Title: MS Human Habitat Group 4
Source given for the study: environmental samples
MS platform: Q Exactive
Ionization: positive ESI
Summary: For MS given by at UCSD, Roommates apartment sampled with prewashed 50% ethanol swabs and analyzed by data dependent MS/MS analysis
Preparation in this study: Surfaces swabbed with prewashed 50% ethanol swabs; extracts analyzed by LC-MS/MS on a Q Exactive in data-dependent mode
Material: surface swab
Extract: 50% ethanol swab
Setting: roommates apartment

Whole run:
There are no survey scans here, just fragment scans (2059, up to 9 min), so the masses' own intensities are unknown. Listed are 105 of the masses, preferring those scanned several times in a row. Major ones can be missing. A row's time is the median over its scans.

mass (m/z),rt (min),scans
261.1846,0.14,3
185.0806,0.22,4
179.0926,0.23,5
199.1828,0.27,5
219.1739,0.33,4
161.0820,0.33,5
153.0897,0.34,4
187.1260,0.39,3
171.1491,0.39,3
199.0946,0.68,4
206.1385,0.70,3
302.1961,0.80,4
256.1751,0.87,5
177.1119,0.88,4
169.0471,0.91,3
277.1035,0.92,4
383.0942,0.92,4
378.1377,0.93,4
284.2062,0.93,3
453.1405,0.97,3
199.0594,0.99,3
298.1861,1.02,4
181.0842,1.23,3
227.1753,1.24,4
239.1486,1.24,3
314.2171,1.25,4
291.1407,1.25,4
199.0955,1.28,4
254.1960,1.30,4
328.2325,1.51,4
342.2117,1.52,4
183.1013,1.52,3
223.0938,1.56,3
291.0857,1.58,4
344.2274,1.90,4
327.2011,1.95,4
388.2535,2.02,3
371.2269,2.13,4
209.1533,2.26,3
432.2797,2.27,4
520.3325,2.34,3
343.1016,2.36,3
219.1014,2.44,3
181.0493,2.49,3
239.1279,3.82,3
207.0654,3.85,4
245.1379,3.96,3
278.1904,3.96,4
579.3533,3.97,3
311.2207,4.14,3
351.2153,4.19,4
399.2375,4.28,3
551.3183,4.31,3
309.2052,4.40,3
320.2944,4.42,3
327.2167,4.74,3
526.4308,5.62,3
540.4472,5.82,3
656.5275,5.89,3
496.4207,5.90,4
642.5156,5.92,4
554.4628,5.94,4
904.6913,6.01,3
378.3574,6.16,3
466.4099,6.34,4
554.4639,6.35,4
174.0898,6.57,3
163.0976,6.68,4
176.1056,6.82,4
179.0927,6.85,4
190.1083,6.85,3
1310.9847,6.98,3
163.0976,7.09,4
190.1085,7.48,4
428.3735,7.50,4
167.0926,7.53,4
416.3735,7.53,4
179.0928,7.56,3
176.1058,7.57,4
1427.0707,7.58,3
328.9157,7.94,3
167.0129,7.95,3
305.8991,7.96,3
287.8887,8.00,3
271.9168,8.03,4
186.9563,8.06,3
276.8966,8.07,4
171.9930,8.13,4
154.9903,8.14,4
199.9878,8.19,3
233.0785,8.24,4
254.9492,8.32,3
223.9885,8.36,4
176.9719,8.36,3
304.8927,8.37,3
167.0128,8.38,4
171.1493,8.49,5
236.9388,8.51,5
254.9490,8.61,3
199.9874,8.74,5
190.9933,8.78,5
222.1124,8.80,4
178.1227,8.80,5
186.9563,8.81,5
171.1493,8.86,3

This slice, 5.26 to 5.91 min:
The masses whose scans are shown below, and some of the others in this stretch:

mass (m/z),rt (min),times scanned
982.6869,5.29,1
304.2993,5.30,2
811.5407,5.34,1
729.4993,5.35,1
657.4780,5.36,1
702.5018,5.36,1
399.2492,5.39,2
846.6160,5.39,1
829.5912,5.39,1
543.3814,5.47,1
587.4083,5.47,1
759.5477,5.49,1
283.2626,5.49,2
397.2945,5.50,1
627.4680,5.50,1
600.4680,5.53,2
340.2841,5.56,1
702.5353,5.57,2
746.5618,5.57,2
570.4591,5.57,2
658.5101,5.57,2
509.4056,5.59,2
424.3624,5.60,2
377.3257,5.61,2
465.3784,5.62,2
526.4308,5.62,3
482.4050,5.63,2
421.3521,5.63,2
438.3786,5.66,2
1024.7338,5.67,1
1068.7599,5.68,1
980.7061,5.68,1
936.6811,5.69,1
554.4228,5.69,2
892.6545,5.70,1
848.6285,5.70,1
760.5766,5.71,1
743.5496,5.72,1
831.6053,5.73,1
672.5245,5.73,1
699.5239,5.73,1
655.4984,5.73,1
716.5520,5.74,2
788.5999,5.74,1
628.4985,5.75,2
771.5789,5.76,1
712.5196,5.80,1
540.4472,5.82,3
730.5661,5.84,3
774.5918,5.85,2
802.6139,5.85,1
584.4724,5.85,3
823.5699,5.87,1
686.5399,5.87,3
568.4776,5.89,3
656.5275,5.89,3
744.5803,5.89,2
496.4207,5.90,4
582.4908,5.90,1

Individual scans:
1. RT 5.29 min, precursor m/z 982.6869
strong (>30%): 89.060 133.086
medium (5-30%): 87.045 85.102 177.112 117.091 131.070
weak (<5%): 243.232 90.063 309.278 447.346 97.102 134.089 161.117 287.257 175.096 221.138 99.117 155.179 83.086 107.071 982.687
Likely formula C47H96O19 ([M+NH4]+, ion C47H100NO19+). (p = 0.88).
Ranked candidates for C47H96O19 [M+NH4]+:
0.44 CCCCCCCCCCCOCCOCCOCCOCCOCCOCCOCCOCCOCCOCCOCCOCCOCCOCCOCCOCCOCCOCCO
0.56 none of these
Peak assignments:
85.102 C6H13+
87.045 C4H7O2+
89.060 C4H9O2+
117.091 C6H13O2+
131.070 C6H11O3+
243.232 C15H31O2+
982.687 C47H100NO19+ (precursor)

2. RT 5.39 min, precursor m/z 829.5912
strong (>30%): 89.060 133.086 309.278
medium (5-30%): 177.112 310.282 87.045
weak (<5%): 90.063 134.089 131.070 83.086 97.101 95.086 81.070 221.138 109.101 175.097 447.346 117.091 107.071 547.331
Fragments with one fitting formula: 89.060 C4H9O2+, 87.045 C4H7O2+. Commonly read as 89.060 (polyethylene glycol unit), though other structures fit.

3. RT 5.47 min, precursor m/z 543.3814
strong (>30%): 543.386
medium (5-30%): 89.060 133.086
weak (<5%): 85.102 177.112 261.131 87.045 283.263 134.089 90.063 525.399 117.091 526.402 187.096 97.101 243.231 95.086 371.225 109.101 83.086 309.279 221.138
Fragments with one fitting formula: 117.091 C6H13O2+, 97.101 C7H13+, 89.060 C4H9O2+, 87.045 C4H7O2+, 85.102 C6H13+. Commonly read as 89.060 (polyethylene glycol unit), though other structures fit.

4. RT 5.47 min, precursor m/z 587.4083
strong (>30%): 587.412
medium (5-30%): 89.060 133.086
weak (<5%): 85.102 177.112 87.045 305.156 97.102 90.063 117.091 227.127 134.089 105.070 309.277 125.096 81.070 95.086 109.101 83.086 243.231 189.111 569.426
Fragments with one fitting formula: 125.096 C8H13O+, 105.070 C8H9+, 97.102 C7H13+, 89.060 C4H9O2+, 87.045 C4H7O2+, 85.102 C6H13+. Commonly read as 89.060 (polyethylene glycol unit), though other structures fit.

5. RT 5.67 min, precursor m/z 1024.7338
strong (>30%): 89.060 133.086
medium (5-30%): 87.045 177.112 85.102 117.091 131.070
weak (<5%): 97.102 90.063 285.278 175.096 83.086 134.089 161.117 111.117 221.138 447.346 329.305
[M+NH4]+ of C50H102O19; a weak lead is CCCCCCCCCCCCCCOCCOCCOCCOCCOCCOCCOCCOCCOCCOCCOCCOCCOCCOCCOCCOCCOCCOCCO or something close to it. (p = 0.51).
Ranked candidates for C50H102O19 [M+NH4]+:
0.33 CCCCCCCCCCCCCCOCCOCCOCCOCCOCCOCCOCCOCCOCCOCCOCCOCCOCCOCCOCCOCCOCCOCCO
0.67 none of these
Peak assignments:
85.102 C6H13+
87.045 C4H7O2+
89.060 C4H9O2+
97.102 C7H13+
117.091 C6H13O2+
131.070 C6H11O3+

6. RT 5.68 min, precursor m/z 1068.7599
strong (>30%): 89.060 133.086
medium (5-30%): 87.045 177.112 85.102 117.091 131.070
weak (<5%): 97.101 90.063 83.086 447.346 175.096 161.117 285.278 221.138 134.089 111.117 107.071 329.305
[M+NH4]+ of C52H106O20; a weak lead is CCCCCCCCCCCCCCOCCOCCOCCOCCOCCOCCOCCOCCOCCOCCOCCOCCOCCOCCOCCOCCOCCOCCOCCO or something close to it. (p = 0.51).
Ranked candidates for C52H106O20 [M+NH4]+:
0.34 CCCCCCCCCCCCCCOCCOCCOCCOCCOCCOCCOCCOCCOCCOCCOCCOCCOCCOCCOCCOCCOCCOCCOCCO
0.66 none of these
Peak assignments:
85.102 C6H13+
87.045 C4H7O2+
89.060 C4H9O2+
97.101 C7H13+
117.091 C6H13O2+
131.070 C6H11O3+

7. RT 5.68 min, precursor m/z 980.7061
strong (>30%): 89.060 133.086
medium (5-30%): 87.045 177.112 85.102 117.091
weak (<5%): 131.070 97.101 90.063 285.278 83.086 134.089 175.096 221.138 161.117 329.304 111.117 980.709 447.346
[M+NH4]+ of C48H98O18; a weak lead is CCCCCCCCCCCCCCOCCOCCOCCOCCOCCOCCOCCOCCOCCOCCOCCOCCOCCOCCOCCOCCOCCO or something close to it. (p = 0.51).
Ranked candidates for C48H98O18 [M+NH4]+:
0.30 CCCCCCCCCCCCCCOCCOCCOCCOCCOCCOCCOCCOCCOCCOCCOCCOCCOCCOCCOCCOCCOCCO
0.70 none of these
Peak assignments:
85.102 C6H13+
87.045 C4H7O2+
89.060 C4H9O2+
97.101 C7H13+
117.091 C6H13O2+
131.070 C6H11O3+
980.709 C48H102NO18+ (precursor)

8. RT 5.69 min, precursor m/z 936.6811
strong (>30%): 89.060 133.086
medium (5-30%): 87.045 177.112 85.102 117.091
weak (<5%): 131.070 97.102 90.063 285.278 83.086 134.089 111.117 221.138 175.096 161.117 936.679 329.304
[M+NH4]+ of C46H94O17; a weak lead is CCCCCCCCCCCCCCOCCOCCOCCOCCOCCOCCOCCOCCOCCOCCOCCOCCOCCOCCOCCOCCO or something close to it. (p = 0.52).
Ranked candidates for C46H94O17 [M+NH4]+:
0.41 CCCCCCCCCCCCCCOCCOCCOCCOCCOCCOCCOCCOCCOCCOCCOCCOCCOCCOCCOCCOCCO
0.59 none of these
Peak assignments:
85.102 C6H13+
87.045 C4H7O2+
89.060 C4H9O2+
97.102 C7H13+
117.091 C6H13O2+
131.070 C6H11O3+
936.679 C46H98NO17+ (precursor)

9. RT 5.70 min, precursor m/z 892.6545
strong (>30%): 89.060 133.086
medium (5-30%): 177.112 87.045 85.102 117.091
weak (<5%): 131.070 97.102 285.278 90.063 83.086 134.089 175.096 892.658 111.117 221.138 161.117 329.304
[M+NH4]+ of C44H90O16; a weak lead is CCCCCCCCCCCCCCOCCOCCOCCOCCOCCOCCOCCOCCOCCOCCOCCOCCOCCOCCOCCO or something close to it. (p = 0.52).
Ranked candidates for C44H90O16 [M+NH4]+:
0.33 CCCCCCCCCCCCCCOCCOCCOCCOCCOCCOCCOCCOCCOCCOCCOCCOCCOCCOCCOCCO
0.67 none of these
Peak assignments:
85.102 C6H13+
87.045 C4H7O2+
89.060 C4H9O2+
97.102 C7H13+
117.091 C6H13O2+
131.070 C6H11O3+
892.658 C44H94NO16+ (precursor)

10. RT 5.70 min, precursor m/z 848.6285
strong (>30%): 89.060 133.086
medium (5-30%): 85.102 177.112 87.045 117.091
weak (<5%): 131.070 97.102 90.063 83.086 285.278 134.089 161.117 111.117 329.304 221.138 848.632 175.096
Likely formula C42H86O15 ([M+NH4]+, ion C42H90NO15+). (p = 0.79).
Ranked candidates for C42H86O15 [M+NH4]+:
0.47 CCCCCCCCCCCCCCOCCOCCOCCOCCOCCOCCOCCOCCOCCOCCOCCOCCOCCOCCO
0.53 none of these
Peak assignments:
85.102 C6H13+
87.045 C4H7O2+
89.060 C4H9O2+
97.102 C7H13+
117.091 C6H13O2+
131.070 C6H11O3+
848.632 C42H90NO15+ (precursor)

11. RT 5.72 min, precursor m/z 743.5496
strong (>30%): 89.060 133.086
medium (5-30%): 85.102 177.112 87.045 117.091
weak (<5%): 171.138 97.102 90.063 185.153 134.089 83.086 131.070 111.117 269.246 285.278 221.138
[M+H]+ of C38H78O13; a weak lead is CCCCCCCCCCCCCCOCCOCCOCCOCCOCCOCCOCCOCCOCCOCCOCCOCCO or something close to it. (p = 0.52).
Peak assignments:
85.102 C6H13+
87.045 C4H7O2+
89.060 C4H9O2+
97.102 C7H13+
117.091 C6H13O2+
171.138 C10H19O2+

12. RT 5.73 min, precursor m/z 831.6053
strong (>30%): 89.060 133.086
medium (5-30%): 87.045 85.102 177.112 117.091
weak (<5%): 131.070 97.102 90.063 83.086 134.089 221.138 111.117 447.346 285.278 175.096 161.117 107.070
Tentative composition C42H87O15+. (p = 0.82).
Peak assignments:
85.102 C6H13+
87.045 C4H7O2+
89.060 C4H9O2+
97.102 C7H13+
117.091 C6H13O2+
131.070 C6H11O3+

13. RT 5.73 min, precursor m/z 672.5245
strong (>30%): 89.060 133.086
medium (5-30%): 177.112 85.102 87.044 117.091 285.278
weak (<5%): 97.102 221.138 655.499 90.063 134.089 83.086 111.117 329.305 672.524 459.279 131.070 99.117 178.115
Likely formula C34H70O11 ([M+NH4]+, ion C34H74NO11+). (p = 0.89).
Ranked candidates for C34H70O11 [M+NH4]+:
0.28 CCCCCCCCCCCCCCOCCOCCOCCOCCOCCOCCOCCOCCOCCOCCO
0.05 CCCCCCCCCCCCC(C)OCCOCCOCCOCCOCCOCCOCCOCCOCCOCCO (in silico)
0.67 none of these
Peak assignments:
85.102 C6H13+
87.044 C4H7O2+
89.060 C4H9O2+
97.102 C7H13+
117.091 C6H13O2+
221.138 C10H21O5+
285.278 C18H37O2+
655.499 C34H71O11+ loss of NH3
672.524 C34H74NO11+ (precursor)

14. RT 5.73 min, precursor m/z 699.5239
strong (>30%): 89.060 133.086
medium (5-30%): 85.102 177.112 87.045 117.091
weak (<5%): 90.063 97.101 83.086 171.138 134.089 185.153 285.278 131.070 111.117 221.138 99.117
[M+H]+ of C36H74O12; a weak lead is CCCCCCCCCCCCCCOCCOCCOCCOCCOCCOCCOCCOCCOCCOCCOCCO or something close to it. (p = 0.57).
Peak assignments:
85.102 C6H13+
87.045 C4H7O2+
89.060 C4H9O2+
97.101 C7H13+
117.091 C6H13O2+

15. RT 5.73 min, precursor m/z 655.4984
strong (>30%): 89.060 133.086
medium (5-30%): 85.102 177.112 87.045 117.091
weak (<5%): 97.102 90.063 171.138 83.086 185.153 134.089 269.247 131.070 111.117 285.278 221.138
Appears at about the same time as scan 13, and the two masses fit one molecule, C34H70O11, as [M+NH4]+ there and [M+H]+ here. [M+H]+ of C34H70O11; a weak lead is CCCCCCCCCCCCCCOCCOCCOCCOCCOCCOCCOCCOCCOCCOCCO or something close to it. (p = 0.52).
Peak assignments:
85.102 C6H13+
87.045 C4H7O2+
89.060 C4H9O2+
97.102 C7H13+
117.091 C6H13O2+

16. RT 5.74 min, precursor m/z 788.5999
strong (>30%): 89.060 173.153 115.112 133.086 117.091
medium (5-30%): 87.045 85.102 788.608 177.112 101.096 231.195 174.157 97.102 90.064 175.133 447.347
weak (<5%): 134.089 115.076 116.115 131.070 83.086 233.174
Fragments with one fitting formula: 117.091 C6H13O2+, 115.112 C7H15O+, 101.096 C6H13O+, 97.102 C7H13+, 89.060 C4H9O2+, 87.045 C4H7O2+, 85.102 C6H13+. Commonly read as 89.060 (polyethylene glycol unit), though other structures fit.

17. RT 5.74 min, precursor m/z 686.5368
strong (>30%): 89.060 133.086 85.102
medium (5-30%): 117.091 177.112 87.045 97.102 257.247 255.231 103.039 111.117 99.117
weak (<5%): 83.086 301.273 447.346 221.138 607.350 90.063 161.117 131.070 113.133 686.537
[M+NH4]+ of C35H72O11; a weak lead is CCCCCCCCCCCCCCCOCCOCCOCCOCCOCCOCCOCCOCCOCCOCCO or something close to it. A better scan would help confirm this. (p = 0.51).
Peak assignments:
83.086 C6H11+
85.102 C6H13+
87.045 C4H7O2+
89.060 C4H9O2+
97.102 C7H13+
99.117 C7H15+
103.039 C4H7O3+
111.117 C8H15+
117.091 C6H13O2+
221.138 C10H21O5+
255.231 C16H31O2+
257.247 C16H33O2+
301.273 C18H37O3+
686.537 C35H76NO11+ (precursor)

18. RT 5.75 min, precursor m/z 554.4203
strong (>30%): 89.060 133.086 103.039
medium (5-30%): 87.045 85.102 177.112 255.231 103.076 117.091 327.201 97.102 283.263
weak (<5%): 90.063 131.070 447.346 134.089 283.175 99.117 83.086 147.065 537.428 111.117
Fragments with one fitting formula: 117.091 C6H13O2+, 103.076 C5H11O2+, 103.039 C4H7O3+, 97.102 C7H13+, 89.060 C4H9O2+, 87.045 C4H7O2+, 85.102 C6H13+. Commonly read as 89.060 (polyethylene glycol unit), though other structures fit.

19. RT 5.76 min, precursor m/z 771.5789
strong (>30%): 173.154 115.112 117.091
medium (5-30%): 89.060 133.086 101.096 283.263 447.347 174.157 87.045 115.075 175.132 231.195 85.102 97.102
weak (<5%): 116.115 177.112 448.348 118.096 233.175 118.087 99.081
Likely formula C40H82O13 ([M+H]+, ion C40H83O13+). (p = 0.81).
Ranked candidates for C40H82O13 [M+H]+:
0.16 CCCCOC(C)COC(C)COC(C)COC(C)COC(C)COC(C)COC(C)COC(C)COC(C)COC(C)COC(C)COC(C)CO
0.15 CCCCOCC(C)OCC(C)OCC(C)OCC(C)OCC(C)OCC(C)OCC(C)OCC(C)OCC(C)OCC(C)OCC(C)OCC(C)O
0.04 CCCCOCCCOCCCOCCCOCCCOCCCOCCCOCCCOCCCOCCCOCCCOCCCOCCCO
0.65 none of these
Peak assignments:
85.102 C6H13+
87.045 C4H7O2+
89.060 C4H9O2+
97.102 C7H13+
101.096 C6H13O+
115.075 C6H11O2+
115.112 C7H15O+
117.091 C6H13O2+
173.154 C10H21O2+
175.132 C9H19O3+
231.195 C13H27O3+
283.263 C18H35O2+

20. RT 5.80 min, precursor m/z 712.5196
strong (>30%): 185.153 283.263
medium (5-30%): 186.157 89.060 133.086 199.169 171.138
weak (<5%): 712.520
[M+NH4]+ of C36H70O12; a weak lead is CCCCCCCCC(=O)OCCOCCOCCOCCOCCOCCOCCOCCOCCOC(=O)CCCCCCCC or something close to it. (p = 0.52).
Ranked candidates for C36H70O12 [M+NH4]+:
0.39 CCCCCCCCC(=O)OCCOCCOCCOCCOCCOCCOCCOCCOCCOC(=O)CCCCCCCC
0.09 CCCCCCCCCC(=O)OCCOCCOCCOCCOCCOCCOCCOCCOCCOC(=O)CCCCCCC
0.52 none of these
Peak assignments:
89.060 C4H9O2+
171.138 C10H19O2+
185.153 C11H21O2+
199.169 C12H23O2+
283.263 C18H35O2+
712.520 C36H74NO12+ (precursor)

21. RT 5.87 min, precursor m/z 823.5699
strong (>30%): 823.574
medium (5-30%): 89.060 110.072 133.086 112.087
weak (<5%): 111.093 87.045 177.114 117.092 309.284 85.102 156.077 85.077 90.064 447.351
Tentative composition C41H84NaO14+. This ion alone may not settle the call.

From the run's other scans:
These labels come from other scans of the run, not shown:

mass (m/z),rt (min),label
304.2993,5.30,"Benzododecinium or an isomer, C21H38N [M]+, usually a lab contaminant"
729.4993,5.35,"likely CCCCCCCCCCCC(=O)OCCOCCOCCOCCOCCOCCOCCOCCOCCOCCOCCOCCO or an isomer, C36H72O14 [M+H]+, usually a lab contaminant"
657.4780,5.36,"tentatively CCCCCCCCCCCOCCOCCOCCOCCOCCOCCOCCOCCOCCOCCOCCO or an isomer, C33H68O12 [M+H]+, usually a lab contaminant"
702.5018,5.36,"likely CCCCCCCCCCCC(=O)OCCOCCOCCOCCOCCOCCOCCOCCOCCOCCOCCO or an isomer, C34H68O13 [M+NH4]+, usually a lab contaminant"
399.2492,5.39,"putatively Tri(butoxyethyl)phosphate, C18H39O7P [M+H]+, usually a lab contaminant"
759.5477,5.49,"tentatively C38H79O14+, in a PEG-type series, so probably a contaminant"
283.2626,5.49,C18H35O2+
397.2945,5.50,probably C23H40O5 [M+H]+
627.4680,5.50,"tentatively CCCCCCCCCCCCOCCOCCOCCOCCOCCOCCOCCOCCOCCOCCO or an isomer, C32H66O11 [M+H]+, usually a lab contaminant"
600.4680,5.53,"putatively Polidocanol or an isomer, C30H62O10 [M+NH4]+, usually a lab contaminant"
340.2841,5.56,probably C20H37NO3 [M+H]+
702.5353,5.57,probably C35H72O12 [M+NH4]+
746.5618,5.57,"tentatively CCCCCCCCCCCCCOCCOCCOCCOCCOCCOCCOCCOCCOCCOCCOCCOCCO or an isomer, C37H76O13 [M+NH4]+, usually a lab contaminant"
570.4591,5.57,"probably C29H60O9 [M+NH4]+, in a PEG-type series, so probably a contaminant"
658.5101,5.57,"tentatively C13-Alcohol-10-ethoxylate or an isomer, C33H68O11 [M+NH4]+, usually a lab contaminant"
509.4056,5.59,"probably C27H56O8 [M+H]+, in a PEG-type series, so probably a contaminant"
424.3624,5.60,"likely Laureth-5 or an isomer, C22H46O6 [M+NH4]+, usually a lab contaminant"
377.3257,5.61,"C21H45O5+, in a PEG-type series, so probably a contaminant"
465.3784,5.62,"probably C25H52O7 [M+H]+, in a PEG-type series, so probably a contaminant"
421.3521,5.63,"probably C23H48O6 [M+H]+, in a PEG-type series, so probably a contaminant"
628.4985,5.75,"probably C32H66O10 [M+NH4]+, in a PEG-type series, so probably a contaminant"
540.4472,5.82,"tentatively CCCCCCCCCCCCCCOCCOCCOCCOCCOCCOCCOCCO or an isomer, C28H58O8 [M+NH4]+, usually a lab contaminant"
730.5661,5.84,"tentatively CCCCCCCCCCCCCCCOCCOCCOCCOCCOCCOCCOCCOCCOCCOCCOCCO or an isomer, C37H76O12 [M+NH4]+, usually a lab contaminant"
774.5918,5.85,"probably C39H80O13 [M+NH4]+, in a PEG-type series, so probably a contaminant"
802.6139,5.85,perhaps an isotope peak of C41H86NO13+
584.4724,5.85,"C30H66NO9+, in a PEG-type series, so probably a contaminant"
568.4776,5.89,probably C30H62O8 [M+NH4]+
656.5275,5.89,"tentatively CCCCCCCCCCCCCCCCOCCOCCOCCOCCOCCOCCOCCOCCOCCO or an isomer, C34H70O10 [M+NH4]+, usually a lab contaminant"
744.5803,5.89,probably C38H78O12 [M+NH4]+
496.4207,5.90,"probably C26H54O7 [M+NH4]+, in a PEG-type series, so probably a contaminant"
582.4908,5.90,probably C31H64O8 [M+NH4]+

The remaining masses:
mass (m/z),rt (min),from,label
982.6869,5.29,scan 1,probably C47H96O19 [M+NH4]+
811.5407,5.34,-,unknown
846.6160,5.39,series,"probably an ethoxylated polymer, one of a series 44.026 Da apart in neutral mass"
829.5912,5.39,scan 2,unknown
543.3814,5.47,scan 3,unknown
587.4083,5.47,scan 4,unknown
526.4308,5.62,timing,"probably [M+NH4]+ of the molecule that gives 509.4056 (C27H56O8), in a PEG-type series, so probably a contaminant"
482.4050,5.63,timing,"probably [M+NH4]+ of the molecule that gives 465.3784 (C25H52O7), in a PEG-type series, so probably a contaminant"
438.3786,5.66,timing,"probably [M+NH4]+ of the molecule that gives 421.3521 (C23H48O6), in a PEG-type series, so probably a contaminant"
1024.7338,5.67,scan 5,"tentatively CCCCCCCCCCCCCCOCCOCCOCCOCCOCCOCCOCCOCCOCCOCCOCCOCCOCCOCCOCCOCCOCCOCCO or an isomer, C50H102O19 [M+NH4]+, usually a lab contaminant"
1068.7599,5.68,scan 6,"tentatively CCCCCCCCCCCCCCOCCOCCOCCOCCOCCOCCOCCOCCOCCOCCOCCOCCOCCOCCOCCOCCOCCOCCOCCO or an isomer, C52H106O20 [M+NH4]+, usually a lab contaminant"
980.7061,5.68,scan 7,"tentatively CCCCCCCCCCCCCCOCCOCCOCCOCCOCCOCCOCCOCCOCCOCCOCCOCCOCCOCCOCCOCCOCCO or an isomer, C48H98O18 [M+NH4]+, usually a lab contaminant"
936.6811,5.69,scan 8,"tentatively CCCCCCCCCCCCCCOCCOCCOCCOCCOCCOCCOCCOCCOCCOCCOCCOCCOCCOCCOCCOCCO or an isomer, C46H94O17 [M+NH4]+, usually a lab contaminant"
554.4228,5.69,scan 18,unknown
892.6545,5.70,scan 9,"tentatively CCCCCCCCCCCCCCOCCOCCOCCOCCOCCOCCOCCOCCOCCOCCOCCOCCOCCOCCOCCO or an isomer, C44H90O16 [M+NH4]+, usually a lab contaminant"
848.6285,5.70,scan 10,"probably C42H86O15 [M+NH4]+, in a PEG-type series, so probably a contaminant"
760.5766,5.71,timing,"probably [M+NH4]+ of the molecule that gives 743.5496 (C38H78O13), usually a lab contaminant"
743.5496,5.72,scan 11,"tentatively CCCCCCCCCCCCCCOCCOCCOCCOCCOCCOCCOCCOCCOCCOCCOCCOCCO or an isomer, C38H78O13 [M+H]+, usually a lab contaminant"
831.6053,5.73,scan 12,tentatively C42H87O15+
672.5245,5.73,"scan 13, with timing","probably [M+NH4]+ of the molecule that gives 655.4984 (C34H70O11), usually a lab contaminant"
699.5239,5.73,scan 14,"tentatively CCCCCCCCCCCCCCOCCOCCOCCOCCOCCOCCOCCOCCOCCOCCOCCO or an isomer, C36H74O12 [M+H]+, usually a lab contaminant"
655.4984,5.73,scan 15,"tentatively CCCCCCCCCCCCCCOCCOCCOCCOCCOCCOCCOCCOCCOCCOCCO or an isomer, C34H70O11 [M+H]+, usually a lab contaminant"
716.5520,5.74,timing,"probably [M+NH4]+ of the molecule that gives 699.5239 (C36H74O12), usually a lab contaminant"
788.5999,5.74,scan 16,unknown
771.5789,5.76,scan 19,probably C40H82O13 [M+H]+
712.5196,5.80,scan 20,"tentatively CCCCCCCCC(=O)OCCOCCOCCOCCOCCOCCOCCOCCOCCOC(=O)CCCCCCCC or an isomer, C36H70O12 [M+NH4]+, usually a lab contaminant"
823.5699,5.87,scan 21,tentatively C41H84NaO14+
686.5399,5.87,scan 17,"tentatively CCCCCCCCCCCCCCCOCCOCCOCCOCCOCCOCCOCCOCCOCCOCCO or an isomer, C35H72O11 [M+NH4]+, usually a lab contaminant"

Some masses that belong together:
- At 5.59 min, 2 masses probably come from one molecule, C27H56O8, in a PEG-type series, so probably a contaminant: 509.4056 [M+H]+ and 526.4308 [M+NH4]+.
- At 5.62 min, 2 masses probably come from one molecule, C25H52O7, in a PEG-type series, so probably a contaminant: 465.3784 [M+H]+ and 482.4050 [M+NH4]+.
- At 5.63 min, 2 masses probably come from one molecule, C23H48O6, in a PEG-type series, so probably a contaminant: 421.3521 [M+H]+ and 438.3786 [M+NH4]+.
- At 5.72 min, 2 masses probably come from one molecule, tentatively CCCCCCCCCCCCCCOCCOCCOCCOCCOCCOCCOCCOCCOCCOCCOCCOCCO or an isomer (C38H78O13), usually a lab contaminant: 743.5496 [M+H]+ and 760.5766 [M+NH4]+.
- At 5.73 min, 2 masses probably come from one molecule, tentatively CCCCCCCCCCCCCCOCCOCCOCCOCCOCCOCCOCCOCCOCCOCCOCCO or an isomer (C36H74O12), usually a lab contaminant: 699.5239 [M+H]+ and 716.5520 [M+NH4]+.
- At 5.73 min, 2 masses probably come from one molecule, tentatively CCCCCCCCCCCCCCOCCOCCOCCOCCOCCOCCOCCOCCOCCOCCO or an isomer (C34H70O11), usually a lab contaminant: 655.4984 [M+H]+ and 672.5245 [M+NH4]+.